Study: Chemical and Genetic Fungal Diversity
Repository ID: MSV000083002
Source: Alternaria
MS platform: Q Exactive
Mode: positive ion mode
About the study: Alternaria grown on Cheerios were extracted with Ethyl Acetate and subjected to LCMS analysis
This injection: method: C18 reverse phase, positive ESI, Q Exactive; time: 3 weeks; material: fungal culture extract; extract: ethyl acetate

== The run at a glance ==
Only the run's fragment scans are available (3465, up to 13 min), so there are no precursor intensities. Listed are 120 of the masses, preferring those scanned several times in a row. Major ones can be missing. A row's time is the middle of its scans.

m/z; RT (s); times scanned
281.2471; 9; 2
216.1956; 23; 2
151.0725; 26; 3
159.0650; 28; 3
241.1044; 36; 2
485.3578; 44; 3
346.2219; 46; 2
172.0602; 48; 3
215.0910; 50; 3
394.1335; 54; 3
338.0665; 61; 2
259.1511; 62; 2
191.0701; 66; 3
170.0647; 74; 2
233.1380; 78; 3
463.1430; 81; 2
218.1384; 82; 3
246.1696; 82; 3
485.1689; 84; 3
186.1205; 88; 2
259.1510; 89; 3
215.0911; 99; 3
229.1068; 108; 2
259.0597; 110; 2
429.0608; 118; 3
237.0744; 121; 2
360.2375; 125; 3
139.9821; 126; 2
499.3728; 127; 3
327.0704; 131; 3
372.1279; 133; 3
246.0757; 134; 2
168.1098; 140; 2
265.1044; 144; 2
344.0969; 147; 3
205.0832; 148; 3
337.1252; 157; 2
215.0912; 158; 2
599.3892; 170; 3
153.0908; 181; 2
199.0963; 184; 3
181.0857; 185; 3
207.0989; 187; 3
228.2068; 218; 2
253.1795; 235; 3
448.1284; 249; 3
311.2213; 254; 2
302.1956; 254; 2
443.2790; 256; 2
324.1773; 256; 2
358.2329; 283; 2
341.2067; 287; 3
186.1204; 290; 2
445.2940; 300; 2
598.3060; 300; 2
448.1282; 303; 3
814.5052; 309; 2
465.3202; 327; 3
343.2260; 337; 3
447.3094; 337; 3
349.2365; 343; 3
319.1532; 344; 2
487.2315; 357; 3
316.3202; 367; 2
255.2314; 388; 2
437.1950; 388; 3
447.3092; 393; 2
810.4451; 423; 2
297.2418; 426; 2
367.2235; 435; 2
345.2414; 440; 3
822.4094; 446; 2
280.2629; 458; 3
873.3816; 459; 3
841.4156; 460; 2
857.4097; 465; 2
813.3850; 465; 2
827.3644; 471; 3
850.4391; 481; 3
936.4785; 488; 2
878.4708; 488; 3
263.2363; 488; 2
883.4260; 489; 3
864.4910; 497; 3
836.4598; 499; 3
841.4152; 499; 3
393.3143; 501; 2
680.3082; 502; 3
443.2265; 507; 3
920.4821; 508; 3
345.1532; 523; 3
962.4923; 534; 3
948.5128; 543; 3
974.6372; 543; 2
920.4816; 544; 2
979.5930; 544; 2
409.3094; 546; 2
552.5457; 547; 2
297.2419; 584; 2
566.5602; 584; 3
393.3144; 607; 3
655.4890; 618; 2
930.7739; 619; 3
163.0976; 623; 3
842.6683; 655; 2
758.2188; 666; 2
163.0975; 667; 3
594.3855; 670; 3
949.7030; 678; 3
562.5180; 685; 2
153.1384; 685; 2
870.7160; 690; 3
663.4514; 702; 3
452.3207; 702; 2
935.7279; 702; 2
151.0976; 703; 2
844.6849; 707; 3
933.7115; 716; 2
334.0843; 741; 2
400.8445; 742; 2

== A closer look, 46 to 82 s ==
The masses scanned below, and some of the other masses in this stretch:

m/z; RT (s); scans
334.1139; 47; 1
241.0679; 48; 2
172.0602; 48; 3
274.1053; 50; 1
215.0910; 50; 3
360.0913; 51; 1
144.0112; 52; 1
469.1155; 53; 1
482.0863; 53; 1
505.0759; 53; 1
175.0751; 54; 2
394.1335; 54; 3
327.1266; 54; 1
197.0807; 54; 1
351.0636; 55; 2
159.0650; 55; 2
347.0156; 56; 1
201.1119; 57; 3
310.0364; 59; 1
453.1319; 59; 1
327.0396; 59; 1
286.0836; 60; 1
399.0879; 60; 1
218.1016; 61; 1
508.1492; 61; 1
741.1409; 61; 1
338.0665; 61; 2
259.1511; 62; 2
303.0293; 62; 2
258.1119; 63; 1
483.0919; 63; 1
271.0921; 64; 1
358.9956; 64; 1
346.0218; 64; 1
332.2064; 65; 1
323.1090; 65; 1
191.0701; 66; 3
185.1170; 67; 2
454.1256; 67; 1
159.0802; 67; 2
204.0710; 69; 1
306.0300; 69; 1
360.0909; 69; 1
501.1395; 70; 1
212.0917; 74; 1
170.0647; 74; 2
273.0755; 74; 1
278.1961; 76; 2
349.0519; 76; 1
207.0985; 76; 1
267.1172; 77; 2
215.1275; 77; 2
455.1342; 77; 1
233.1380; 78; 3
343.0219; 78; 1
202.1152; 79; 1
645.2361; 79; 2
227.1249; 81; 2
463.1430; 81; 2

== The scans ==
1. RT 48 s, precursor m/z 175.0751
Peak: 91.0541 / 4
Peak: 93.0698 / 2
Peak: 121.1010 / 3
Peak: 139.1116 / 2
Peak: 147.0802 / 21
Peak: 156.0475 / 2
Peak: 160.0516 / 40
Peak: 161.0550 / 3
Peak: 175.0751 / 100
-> The ion is C11H11O2+.
Possible structures for C11H10O2 [M+H]+ (probability):
4-Methoxy-1-naphthol, COc1ccc(O)c2ccccc12 (0.37)
8-Methoxynaphthalene-1-ol, COc1cccc2cccc(O)c12 (0.06)
5-methoxynaphthalen-1-ol, COc1cccc2c(O)cccc12 (0.06)
something else (0.51)
Peaks:
m/z 175.0751 C11H11O2+ precursor
m/z 160.0516 C10H8O2+•
m/z 147.0802 C10H11O+ (CO lost)
m/z 93.0698 C7H9+ (C4H2O2 lost)
m/z 91.0541 C7H7+ (C4H4O2 lost)

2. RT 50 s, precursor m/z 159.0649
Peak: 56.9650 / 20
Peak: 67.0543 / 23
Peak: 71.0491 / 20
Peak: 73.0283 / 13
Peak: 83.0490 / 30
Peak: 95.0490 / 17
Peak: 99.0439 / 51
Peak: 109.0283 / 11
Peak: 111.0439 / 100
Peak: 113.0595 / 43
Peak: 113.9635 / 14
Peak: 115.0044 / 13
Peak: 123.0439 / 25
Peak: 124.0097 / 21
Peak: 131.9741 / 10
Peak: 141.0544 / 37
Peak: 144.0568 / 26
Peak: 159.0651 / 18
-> The ion is C7H11O4+.
Peaks:
m/z 159.0651 C7H11O4+ precursor
m/z 141.0544 C7H9O3+ (H2O lost)
m/z 123.0439 C7H7O2+ (2 H2O lost)
m/z 113.0595 C6H9O2+ (CH2O2 lost)
m/z 111.0439 C6H7O2+ (CH4O2 lost)
m/z 109.0283 C6H5O2+
m/z 99.0439 C5H7O2+ (C2H4O2 lost)
m/z 95.0490 C6H7O+ (CH2O2 + H2O lost)
m/z 83.0490 C5H7O+ (C2H4O3 lost)
m/z 73.0283 C3H5O2+ (C4H6O2 lost)
m/z 71.0491 C4H7O+ (C3H4O3 lost)
m/z 67.0543 C5H7+ (C2H4O4 lost)

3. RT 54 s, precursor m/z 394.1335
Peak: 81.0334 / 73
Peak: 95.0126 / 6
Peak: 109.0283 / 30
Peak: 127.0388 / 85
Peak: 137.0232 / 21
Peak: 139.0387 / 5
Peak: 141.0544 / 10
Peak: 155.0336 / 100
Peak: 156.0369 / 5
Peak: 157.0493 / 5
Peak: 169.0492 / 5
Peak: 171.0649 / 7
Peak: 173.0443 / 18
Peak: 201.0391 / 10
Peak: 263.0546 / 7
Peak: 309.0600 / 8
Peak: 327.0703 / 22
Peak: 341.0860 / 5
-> The ion is C15H24NO11+.
Peaks:
m/z 341.0860 C15H17O9+ (2 H2O + NH3 lost)
m/z 327.0703 C14H15O9+
m/z 309.0600 C14H13O8+
m/z 263.0546 C13H11O6+
m/z 201.0391 C8H9O6+
m/z 173.0443 C7H9O5+
m/z 171.0649 C8H11O4+
m/z 169.0492 C8H9O4+
m/z 157.0493 C7H9O4+
m/z 155.0336 C7H7O4+
m/z 141.0544 C7H9O3+
m/z 139.0387 C7H7O3+
m/z 137.0232 C7H5O3+
m/z 127.0388 C6H7O3+
m/z 109.0283 C6H5O2+
m/z 95.0126 C5H3O2+
m/z 81.0334 C5H5O+

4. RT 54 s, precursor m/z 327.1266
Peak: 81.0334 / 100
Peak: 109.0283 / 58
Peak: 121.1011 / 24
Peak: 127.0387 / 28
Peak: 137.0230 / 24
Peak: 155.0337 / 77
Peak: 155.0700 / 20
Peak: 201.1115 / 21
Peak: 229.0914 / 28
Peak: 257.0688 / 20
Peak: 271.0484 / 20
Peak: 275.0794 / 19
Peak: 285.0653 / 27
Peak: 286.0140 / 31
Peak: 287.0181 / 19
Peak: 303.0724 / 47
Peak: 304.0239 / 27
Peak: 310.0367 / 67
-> Low-mass fragments fit 155.0700 C8H11O3+, 155.0337 C7H7O4+, 127.0387 C6H7O3+, 109.0283 C6H5O2+, 81.0334 C5H5O+. Formula: undetermined. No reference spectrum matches.

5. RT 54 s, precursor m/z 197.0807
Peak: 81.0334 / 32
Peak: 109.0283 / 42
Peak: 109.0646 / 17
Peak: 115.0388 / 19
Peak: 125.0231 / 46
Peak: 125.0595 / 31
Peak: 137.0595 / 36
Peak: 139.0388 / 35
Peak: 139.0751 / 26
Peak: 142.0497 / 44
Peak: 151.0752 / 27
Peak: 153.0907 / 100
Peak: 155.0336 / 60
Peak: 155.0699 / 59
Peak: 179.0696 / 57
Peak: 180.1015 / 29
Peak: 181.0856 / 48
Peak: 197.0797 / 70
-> The ion is C10H13O4+.
Peaks:
m/z 197.0797 C10H13O4+ precursor
m/z 179.0696 C10H11O3+ (H2O lost)
m/z 155.0699 C8H11O3+ (C2H2O lost)
m/z 155.0336 C7H7O4+ (C3H6 lost)
m/z 153.0907 C9H13O2+ (CO2 lost)
m/z 151.0752 C9H11O2+ (CH2O2 lost)
m/z 139.0751 C8H11O2+ (C2H2O2 lost)
m/z 139.0388 C7H7O3+ (C3H6O lost)
m/z 137.0595 C8H9O2+ (C2H4O2 lost)
m/z 125.0595 C7H9O2+ (C3H4O2 lost)
m/z 125.0231 C6H5O3+ (C4H8O lost)
m/z 115.0388 C5H7O3+ (C5H6O lost)
m/z 109.0646 C7H9O+ (C3H4O3 lost)
m/z 109.0283 C6H5O2+ (C4H8O2 lost)
m/z 81.0334 C5H5O+

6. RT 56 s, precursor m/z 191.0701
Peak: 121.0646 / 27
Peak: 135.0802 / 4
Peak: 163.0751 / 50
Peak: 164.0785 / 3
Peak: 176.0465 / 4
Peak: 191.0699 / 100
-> The ion is C11H11O3+.
Peaks:
m/z 191.0699 C11H11O3+ precursor
m/z 163.0751 C10H11O2+ (CO lost)
m/z 135.0802 C9H11O+ (C2O2 lost)
m/z 121.0646 C8H9O+ (C3H2O2 lost)

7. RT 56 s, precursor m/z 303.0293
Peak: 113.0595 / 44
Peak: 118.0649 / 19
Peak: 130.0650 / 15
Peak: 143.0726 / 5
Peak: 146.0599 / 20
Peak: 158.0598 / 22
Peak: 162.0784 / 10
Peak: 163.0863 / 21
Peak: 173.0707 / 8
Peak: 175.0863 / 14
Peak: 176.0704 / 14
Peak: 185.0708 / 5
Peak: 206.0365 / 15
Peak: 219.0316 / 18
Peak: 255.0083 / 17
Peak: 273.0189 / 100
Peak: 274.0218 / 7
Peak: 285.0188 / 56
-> Likely formula C12H12Cl2N2O3 ([M+H]+, ion C12H13Cl2N2O3+).
Peaks:
m/z 285.0188 C12H11Cl2N2O2+ (H2O lost)
m/z 273.0189 C11H11Cl2N2O2+ (CH2O lost)
m/z 255.0083 C11H9Cl2N2O+ (CH4O2 lost)
m/z 219.0316 C11H8ClN2O+
m/z 206.0365 C11H9ClNO+ (CH4ClNO2 lost)
m/z 185.0708 C11H9N2O+
m/z 176.0704 C10H10NO2+
m/z 175.0863 C10H11N2O+
m/z 173.0707 C10H9N2O+
m/z 163.0863 C9H11N2O+
m/z 162.0784 C9H10N2O+•
m/z 158.0598 C10H8NO+
m/z 146.0599 C9H8NO+
m/z 130.0650 C9H8N+
m/z 118.0649 C8H8N+
m/z 113.0595 C6H9O2+

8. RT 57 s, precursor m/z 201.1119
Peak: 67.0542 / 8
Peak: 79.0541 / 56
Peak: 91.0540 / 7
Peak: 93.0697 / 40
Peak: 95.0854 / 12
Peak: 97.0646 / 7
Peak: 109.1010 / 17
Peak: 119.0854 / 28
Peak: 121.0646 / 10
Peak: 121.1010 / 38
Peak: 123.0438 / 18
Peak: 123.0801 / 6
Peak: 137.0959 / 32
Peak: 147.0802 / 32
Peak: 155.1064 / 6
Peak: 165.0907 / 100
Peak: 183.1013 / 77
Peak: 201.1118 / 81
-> The ion is C10H17O4+.
Peaks:
m/z 201.1118 C10H17O4+ precursor
m/z 183.1013 C10H15O3+ (H2O lost)
m/z 165.0907 C10H13O2+ (2 H2O lost)
m/z 155.1064 C9H15O2+ (CH2O2 lost)
m/z 147.0802 C10H11O+ (3 H2O lost)
m/z 137.0959 C9H13O+ (CH2O2 + H2O lost)
m/z 123.0801 C8H11O+ (C2H6O3 lost)
m/z 123.0438 C7H7O2+
m/z 121.0646 C8H9O+
m/z 119.0854 C9H11+
m/z 109.1010 C8H13+ (C2H4O4 lost)
m/z 97.0646 C6H9O+
m/z 95.0854 C7H11+
m/z 93.0697 C7H9+
m/z 91.0540 C7H7+
m/z 79.0541 C6H7+
m/z 67.0542 C5H7+

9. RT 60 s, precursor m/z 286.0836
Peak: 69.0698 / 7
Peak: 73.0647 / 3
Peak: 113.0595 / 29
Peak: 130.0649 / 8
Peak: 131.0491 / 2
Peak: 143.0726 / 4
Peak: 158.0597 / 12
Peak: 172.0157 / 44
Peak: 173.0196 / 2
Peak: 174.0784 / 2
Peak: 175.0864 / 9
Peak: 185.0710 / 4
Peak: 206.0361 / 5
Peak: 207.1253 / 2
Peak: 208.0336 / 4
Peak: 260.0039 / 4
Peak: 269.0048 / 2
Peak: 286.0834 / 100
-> Low-mass fragments fit 130.0649 C9H8N+, 113.0595 C6H9O2+, 73.0647 C4H9O+, 69.0698 C5H9+. Ranked ion formulas (unconfirmed): C12H17NO5P+ 0.32. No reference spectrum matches.

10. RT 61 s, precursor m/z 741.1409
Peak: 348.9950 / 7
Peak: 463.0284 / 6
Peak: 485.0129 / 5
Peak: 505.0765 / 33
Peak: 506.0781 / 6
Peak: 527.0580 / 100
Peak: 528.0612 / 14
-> Ranked ion formulas (unconfirmed): C36H30NaO16+ 0.66. The first would be C36H30O16 as [M+Na]+. Assuming C36H30NaO16+: assigned ions: 527.0580 C26H16NaO11+, 505.0765 C26H17O11+. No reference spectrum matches.

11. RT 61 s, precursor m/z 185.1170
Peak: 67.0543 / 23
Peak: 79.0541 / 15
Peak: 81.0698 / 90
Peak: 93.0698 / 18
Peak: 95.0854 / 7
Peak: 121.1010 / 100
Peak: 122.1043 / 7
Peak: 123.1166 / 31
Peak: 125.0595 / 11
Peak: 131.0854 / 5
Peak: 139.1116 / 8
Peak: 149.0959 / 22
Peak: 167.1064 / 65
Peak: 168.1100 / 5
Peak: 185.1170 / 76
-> Likely formula C10H16O3 ([M+H]+, ion C10H17O3+).
Peaks:
m/z 185.1170 C10H17O3+ precursor
m/z 167.1064 C10H15O2+ (H2O lost)
m/z 149.0959 C10H13O+ (2 H2O lost)
m/z 139.1116 C9H15O+ (CH2O2 lost)
m/z 131.0854 C10H11+ (3 H2O lost)
m/z 125.0595 C7H9O2+ (C3H8O lost)
m/z 123.1166 C9H15+ (CH2O3 lost)
m/z 95.0854 C7H11+ (C3H6O3 lost)
m/z 93.0698 C7H9+ (C3H8O3 lost)
m/z 81.0698 C6H9+
m/z 79.0541 C6H7+
m/z 67.0543 C5H7+

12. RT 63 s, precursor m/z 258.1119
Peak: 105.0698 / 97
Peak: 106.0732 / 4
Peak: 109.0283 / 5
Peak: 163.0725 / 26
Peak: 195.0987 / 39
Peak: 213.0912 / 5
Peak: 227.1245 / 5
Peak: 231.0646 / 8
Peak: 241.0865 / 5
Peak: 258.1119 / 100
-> Tentative composition C15H16NO3+. The call may need more than this one scan.
Peaks:
m/z 258.1119 C15H16NO3+ precursor
m/z 241.0865 C15H13O3+ (NH3 lost)
m/z 213.0912 C14H13O2+ (CH3NO lost)
m/z 109.0283 C6H5O2+
m/z 105.0698 C8H9+

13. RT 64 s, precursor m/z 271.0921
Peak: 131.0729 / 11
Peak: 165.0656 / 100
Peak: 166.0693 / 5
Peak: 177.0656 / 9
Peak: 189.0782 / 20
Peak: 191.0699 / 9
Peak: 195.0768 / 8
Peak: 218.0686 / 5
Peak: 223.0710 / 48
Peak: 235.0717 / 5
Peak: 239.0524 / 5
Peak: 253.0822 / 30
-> [M+H]+ of C11H14N2O6; best candidate, uncertain: O=C(CO)NC(CO)C(O)c1ccc([N+](=O)[O-])cc1. Likely class: Benzene and substituted derivatives.
Possible structures for C11H14N2O6 [M+H]+ (probability):
O=C(CO)NC(CO)C(O)c1ccc([N+](=O)[O-])cc1 (0.67)
something else (0.33)
Peaks:
m/z 253.0822 C11H13N2O5+ (H2O lost)
m/z 235.0717 C11H11N2O4+ (2 H2O lost)
m/z 223.0710 C10H11N2O4+ (CH4O2 lost)
m/z 195.0768 C9H11N2O3+ (C2H4O3 lost)
m/z 177.0656 C9H9N2O2+ (C2H6O4 lost)
m/z 165.0656 C8H9N2O2+
m/z 131.0729 C9H9N+•

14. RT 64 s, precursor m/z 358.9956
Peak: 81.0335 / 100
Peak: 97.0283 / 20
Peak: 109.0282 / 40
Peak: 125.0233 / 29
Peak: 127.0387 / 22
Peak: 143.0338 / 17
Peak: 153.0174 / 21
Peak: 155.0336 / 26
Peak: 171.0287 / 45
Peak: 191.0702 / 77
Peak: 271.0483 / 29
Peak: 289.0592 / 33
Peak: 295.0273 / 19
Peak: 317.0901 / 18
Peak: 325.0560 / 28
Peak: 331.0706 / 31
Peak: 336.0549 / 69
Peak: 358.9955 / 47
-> Low-mass fragments fit 155.0336 C7H7O4+, 143.0338 C6H7O4+, 127.0387 C6H7O3+, 125.0233 C6H5O3+, 109.0282 C6H5O2+, 97.0283 C5H5O2+, 81.0335 C5H5O+. Formula: undetermined. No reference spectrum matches.

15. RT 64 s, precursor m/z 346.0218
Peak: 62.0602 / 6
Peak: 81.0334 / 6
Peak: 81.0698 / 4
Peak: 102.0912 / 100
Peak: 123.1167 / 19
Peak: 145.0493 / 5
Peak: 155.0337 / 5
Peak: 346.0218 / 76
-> Low-mass fragments fit 145.0493 C6H9O4+, 123.1167 C9H15+, 102.0912 C5H12NO+, 81.0334 C5H5O+, 62.0602 C2H8NO+. Ranked ion formulas (unconfirmed): C12H12NO9S+ 0.37. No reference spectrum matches.

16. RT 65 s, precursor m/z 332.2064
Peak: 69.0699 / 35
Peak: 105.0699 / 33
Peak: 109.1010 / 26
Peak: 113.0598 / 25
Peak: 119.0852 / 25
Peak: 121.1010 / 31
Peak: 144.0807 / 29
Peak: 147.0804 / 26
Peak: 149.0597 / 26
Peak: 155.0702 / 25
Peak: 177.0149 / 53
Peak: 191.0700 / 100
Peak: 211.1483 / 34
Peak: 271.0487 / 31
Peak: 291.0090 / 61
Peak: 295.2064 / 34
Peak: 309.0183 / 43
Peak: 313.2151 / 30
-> The ion is C16H30NO6+. This scan alone may not settle the call.

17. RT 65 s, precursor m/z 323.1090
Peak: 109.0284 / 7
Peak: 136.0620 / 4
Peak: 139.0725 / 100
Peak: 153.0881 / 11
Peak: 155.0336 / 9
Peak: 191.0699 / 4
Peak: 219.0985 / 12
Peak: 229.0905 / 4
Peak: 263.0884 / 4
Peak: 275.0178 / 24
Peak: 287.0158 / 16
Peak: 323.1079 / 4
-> Low-mass fragments fit 155.0336 C7H7O4+, 109.0284 C6H5O2+. Ranked ion formulas (unconfirmed): C14H20NaO7+ 0.13. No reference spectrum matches.

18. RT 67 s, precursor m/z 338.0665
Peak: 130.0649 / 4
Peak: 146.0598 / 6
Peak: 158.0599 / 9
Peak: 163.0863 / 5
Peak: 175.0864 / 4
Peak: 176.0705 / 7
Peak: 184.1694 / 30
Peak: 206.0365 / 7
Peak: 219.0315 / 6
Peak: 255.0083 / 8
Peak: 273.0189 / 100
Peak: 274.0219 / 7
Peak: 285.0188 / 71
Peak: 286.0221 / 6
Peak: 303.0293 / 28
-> Likely formula C12H14Cl2N2O4 ([M+NH4]+, ion C12H18Cl2N3O4+). Likely class: Benzene and substituted derivatives.
Possible structures for C12H14Cl2N2O4 [M+NH4]+ (probability):
NC(=O)c1ccc(C(O)C(CO)NC(=O)C(Cl)Cl)cc1 (0.18)
O=CNc1ccc(C(O)C(CO)NC(=O)C(Cl)Cl)cc1 (in silico) (0.12)
something else (0.70)
Peaks:
m/z 303.0293 C12H13Cl2N2O3+ (H2O + NH3 lost)
m/z 285.0188 C12H11Cl2N2O2+ (2 H2O + NH3 lost)
m/z 273.0189 C11H11Cl2N2O2+
m/z 255.0083 C11H9Cl2N2O+
m/z 219.0315 C11H8ClN2O+
m/z 206.0365 C11H9ClNO+
m/z 176.0705 C10H10NO2+
m/z 175.0864 C10H11N2O+
m/z 163.0863 C9H11N2O+
m/z 158.0599 C10H8NO+
m/z 146.0598 C9H8NO+
m/z 130.0649 C9H8N+

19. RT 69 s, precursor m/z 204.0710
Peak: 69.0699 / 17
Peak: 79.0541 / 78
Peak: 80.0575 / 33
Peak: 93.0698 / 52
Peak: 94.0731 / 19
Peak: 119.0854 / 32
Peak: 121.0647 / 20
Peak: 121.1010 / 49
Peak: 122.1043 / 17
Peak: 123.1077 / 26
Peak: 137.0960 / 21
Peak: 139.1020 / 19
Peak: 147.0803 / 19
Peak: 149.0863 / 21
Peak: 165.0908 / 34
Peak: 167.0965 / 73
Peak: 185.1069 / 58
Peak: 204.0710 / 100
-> Tentative composition C10H12NaO3+. What was isolated is the M+1 isotope of that ion.

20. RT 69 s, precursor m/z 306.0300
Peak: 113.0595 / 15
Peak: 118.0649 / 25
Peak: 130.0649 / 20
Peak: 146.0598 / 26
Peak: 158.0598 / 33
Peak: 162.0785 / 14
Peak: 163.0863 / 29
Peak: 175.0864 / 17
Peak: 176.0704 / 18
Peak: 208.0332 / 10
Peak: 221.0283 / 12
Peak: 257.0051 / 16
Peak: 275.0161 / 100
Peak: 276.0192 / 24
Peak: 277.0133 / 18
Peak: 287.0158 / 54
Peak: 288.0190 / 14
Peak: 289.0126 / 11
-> Formula: undetermined. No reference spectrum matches.

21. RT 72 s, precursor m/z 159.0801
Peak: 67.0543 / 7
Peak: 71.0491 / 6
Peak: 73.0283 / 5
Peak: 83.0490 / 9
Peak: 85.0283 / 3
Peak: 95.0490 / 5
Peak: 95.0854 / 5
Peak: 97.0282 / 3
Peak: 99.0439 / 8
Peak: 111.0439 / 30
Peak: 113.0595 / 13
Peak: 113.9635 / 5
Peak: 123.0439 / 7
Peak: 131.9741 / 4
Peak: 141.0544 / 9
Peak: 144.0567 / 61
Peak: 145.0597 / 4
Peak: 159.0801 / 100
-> Likely formula C11H10O ([M+H]+, ion C11H11O+).
Possible structures for C11H10O [M+H]+ (probability):
2-methoxynaphthalene, COc1ccc2ccccc2c1 (0.08)
1-methoxynaphthalene, COc1cccc2ccccc12 (0.07)
something else (0.85)
Peaks:
m/z 159.0801 C11H11O+ precursor
m/z 144.0567 C10H8O+•
m/z 95.0490 C6H7O+ (C5H4 lost)
m/z 83.0490 C5H7O+ (C6H4 lost)
m/z 71.0491 C4H7O+ (C7H4 lost)
m/z 67.0543 C5H7+ (C6H4O lost)

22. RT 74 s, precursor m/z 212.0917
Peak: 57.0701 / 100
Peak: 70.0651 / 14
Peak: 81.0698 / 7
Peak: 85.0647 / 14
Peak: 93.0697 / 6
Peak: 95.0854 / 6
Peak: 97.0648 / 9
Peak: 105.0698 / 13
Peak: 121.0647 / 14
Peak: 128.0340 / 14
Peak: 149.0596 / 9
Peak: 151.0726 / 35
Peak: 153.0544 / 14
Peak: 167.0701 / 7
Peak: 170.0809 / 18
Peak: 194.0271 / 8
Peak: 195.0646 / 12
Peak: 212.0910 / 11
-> The ion is C10H14NO4+.
Peaks:
m/z 212.0910 C10H14NO4+ precursor
m/z 195.0646 C10H11O4+ (NH3 lost)
m/z 170.0809 C8H12NO3+ (C2H2O lost)
m/z 167.0701 C9H11O3+ (CH3NO lost)
m/z 153.0544 C8H9O3+ (C2H5NO lost)
m/z 149.0596 C9H9O2+ (CH5NO2 lost)
m/z 128.0340 C5H6NO3+ (C5H8O lost)
m/z 121.0647 C8H9O+ (C2H5NO3 lost)
m/z 105.0698 C8H9+
m/z 97.0648 C6H9O+
m/z 95.0854 C7H11+
m/z 93.0697 C7H9+
m/z 85.0647 C5H9O+
m/z 81.0698 C6H9+
m/z 70.0651 C4H8N+
m/z 57.0701 C4H9+

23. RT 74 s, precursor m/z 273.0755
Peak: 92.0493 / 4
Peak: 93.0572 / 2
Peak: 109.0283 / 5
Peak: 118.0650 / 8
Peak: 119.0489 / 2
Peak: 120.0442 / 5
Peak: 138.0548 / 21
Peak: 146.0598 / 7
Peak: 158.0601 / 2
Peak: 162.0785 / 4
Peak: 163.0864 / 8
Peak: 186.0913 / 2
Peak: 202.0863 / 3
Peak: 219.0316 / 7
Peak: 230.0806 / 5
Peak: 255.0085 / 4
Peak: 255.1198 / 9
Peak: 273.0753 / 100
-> Tentative composition C15H13O5+. This scan alone may not settle the call.

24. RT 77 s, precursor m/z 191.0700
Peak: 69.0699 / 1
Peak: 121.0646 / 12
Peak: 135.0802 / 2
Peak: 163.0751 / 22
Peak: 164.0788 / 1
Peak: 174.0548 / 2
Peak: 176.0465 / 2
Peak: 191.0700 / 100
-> The ion is C11H11O3+.
Peaks:
m/z 191.0700 C11H11O3+ precursor
m/z 163.0751 C10H11O2+ (CO lost)
m/z 135.0802 C9H11O+ (C2O2 lost)
m/z 121.0646 C8H9O+ (C3H2O2 lost)

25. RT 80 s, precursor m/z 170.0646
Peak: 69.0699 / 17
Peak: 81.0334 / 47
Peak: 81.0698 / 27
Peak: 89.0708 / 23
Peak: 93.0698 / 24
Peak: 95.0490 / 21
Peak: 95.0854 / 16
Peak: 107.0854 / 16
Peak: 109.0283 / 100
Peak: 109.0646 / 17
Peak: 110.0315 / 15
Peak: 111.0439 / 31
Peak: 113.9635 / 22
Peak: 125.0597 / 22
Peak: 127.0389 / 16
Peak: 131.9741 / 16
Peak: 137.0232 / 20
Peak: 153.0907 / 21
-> Low-mass fragments fit 109.0646 C7H9O+, 107.0854 C8H11+, 95.0854 C7H11+, 95.0490 C6H7O+, 93.0698 C7H9+, 81.0698 C6H9+, 81.0334 C5H5O+, 69.0699 C5H9+. Formula: undetermined. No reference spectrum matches.

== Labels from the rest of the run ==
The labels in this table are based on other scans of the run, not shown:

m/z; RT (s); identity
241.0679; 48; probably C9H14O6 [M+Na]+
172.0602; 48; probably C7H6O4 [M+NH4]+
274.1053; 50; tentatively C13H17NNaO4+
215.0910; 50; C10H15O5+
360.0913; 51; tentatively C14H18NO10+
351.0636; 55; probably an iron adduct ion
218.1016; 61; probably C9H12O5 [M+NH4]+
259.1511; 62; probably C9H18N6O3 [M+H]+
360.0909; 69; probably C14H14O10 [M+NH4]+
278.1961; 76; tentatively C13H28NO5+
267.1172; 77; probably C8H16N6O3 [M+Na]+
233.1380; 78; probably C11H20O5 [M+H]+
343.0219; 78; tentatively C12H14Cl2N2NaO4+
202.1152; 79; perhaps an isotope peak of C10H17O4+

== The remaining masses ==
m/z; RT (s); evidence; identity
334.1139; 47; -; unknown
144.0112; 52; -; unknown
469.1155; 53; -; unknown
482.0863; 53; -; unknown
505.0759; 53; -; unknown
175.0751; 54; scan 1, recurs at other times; C11H11O2+ (perhaps background, or a peak's tail)
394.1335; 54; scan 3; C15H24NO11+
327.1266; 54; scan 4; unknown
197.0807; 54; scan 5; C10H13O4+
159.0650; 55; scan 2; C7H11O4+
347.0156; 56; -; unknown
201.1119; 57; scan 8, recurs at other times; C10H17O4+ (perhaps background, or a peak's tail)
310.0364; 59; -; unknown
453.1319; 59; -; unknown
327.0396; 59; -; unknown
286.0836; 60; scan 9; unknown
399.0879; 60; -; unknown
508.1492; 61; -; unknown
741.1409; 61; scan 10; unknown
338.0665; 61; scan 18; probably C12H14Cl2N2O4 [M+NH4]+
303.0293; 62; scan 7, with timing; probably [M+H-H2O]+ of the molecule that gives 338.0665 (C12H14Cl2N2O4)
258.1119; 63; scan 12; tentatively C15H16NO3+
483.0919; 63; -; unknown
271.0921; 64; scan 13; tentatively O=C(CO)NC(CO)C(O)c1ccc([N+](=O)[O-])cc1, C11H14N2O6 [M+H]+
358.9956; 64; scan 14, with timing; probably [M+K]+ of the molecule that gives 338.0665 (C12H14Cl2N2O4)
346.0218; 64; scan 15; unknown
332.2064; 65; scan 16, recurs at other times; probably C16H30NO6+ (perhaps background, or a peak's tail)
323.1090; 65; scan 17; unknown
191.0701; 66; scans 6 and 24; C11H11O3+
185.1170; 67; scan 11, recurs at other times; probably C10H16O3 [M+H]+ (perhaps background, or a peak's tail)
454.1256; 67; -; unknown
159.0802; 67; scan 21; probably C11H10O [M+H]+
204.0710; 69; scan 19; perhaps an isotope peak of C10H12NaO3+
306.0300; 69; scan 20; unknown
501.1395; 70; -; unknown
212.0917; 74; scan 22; C10H14NO4+
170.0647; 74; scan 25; unknown
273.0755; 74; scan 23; tentatively C15H13O5+
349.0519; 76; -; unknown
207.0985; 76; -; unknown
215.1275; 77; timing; probably [M+H-H2O]+ of the molecule that gives 233.1380 (C11H20O5)
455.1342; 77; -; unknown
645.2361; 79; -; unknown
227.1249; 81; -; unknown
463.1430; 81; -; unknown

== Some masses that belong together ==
- At 61 s, 3 masses probably come from one molecule, C12H14Cl2N2O4: 338.0665 [M+NH4]+, 358.9956 [M+K]+ and 303.0293 [M+H-H2O]+.
- At 78 s, 2 masses probably come from one molecule, C11H20O5: 233.1380 [M+H]+ and 215.1275 [M+H-H2O]+.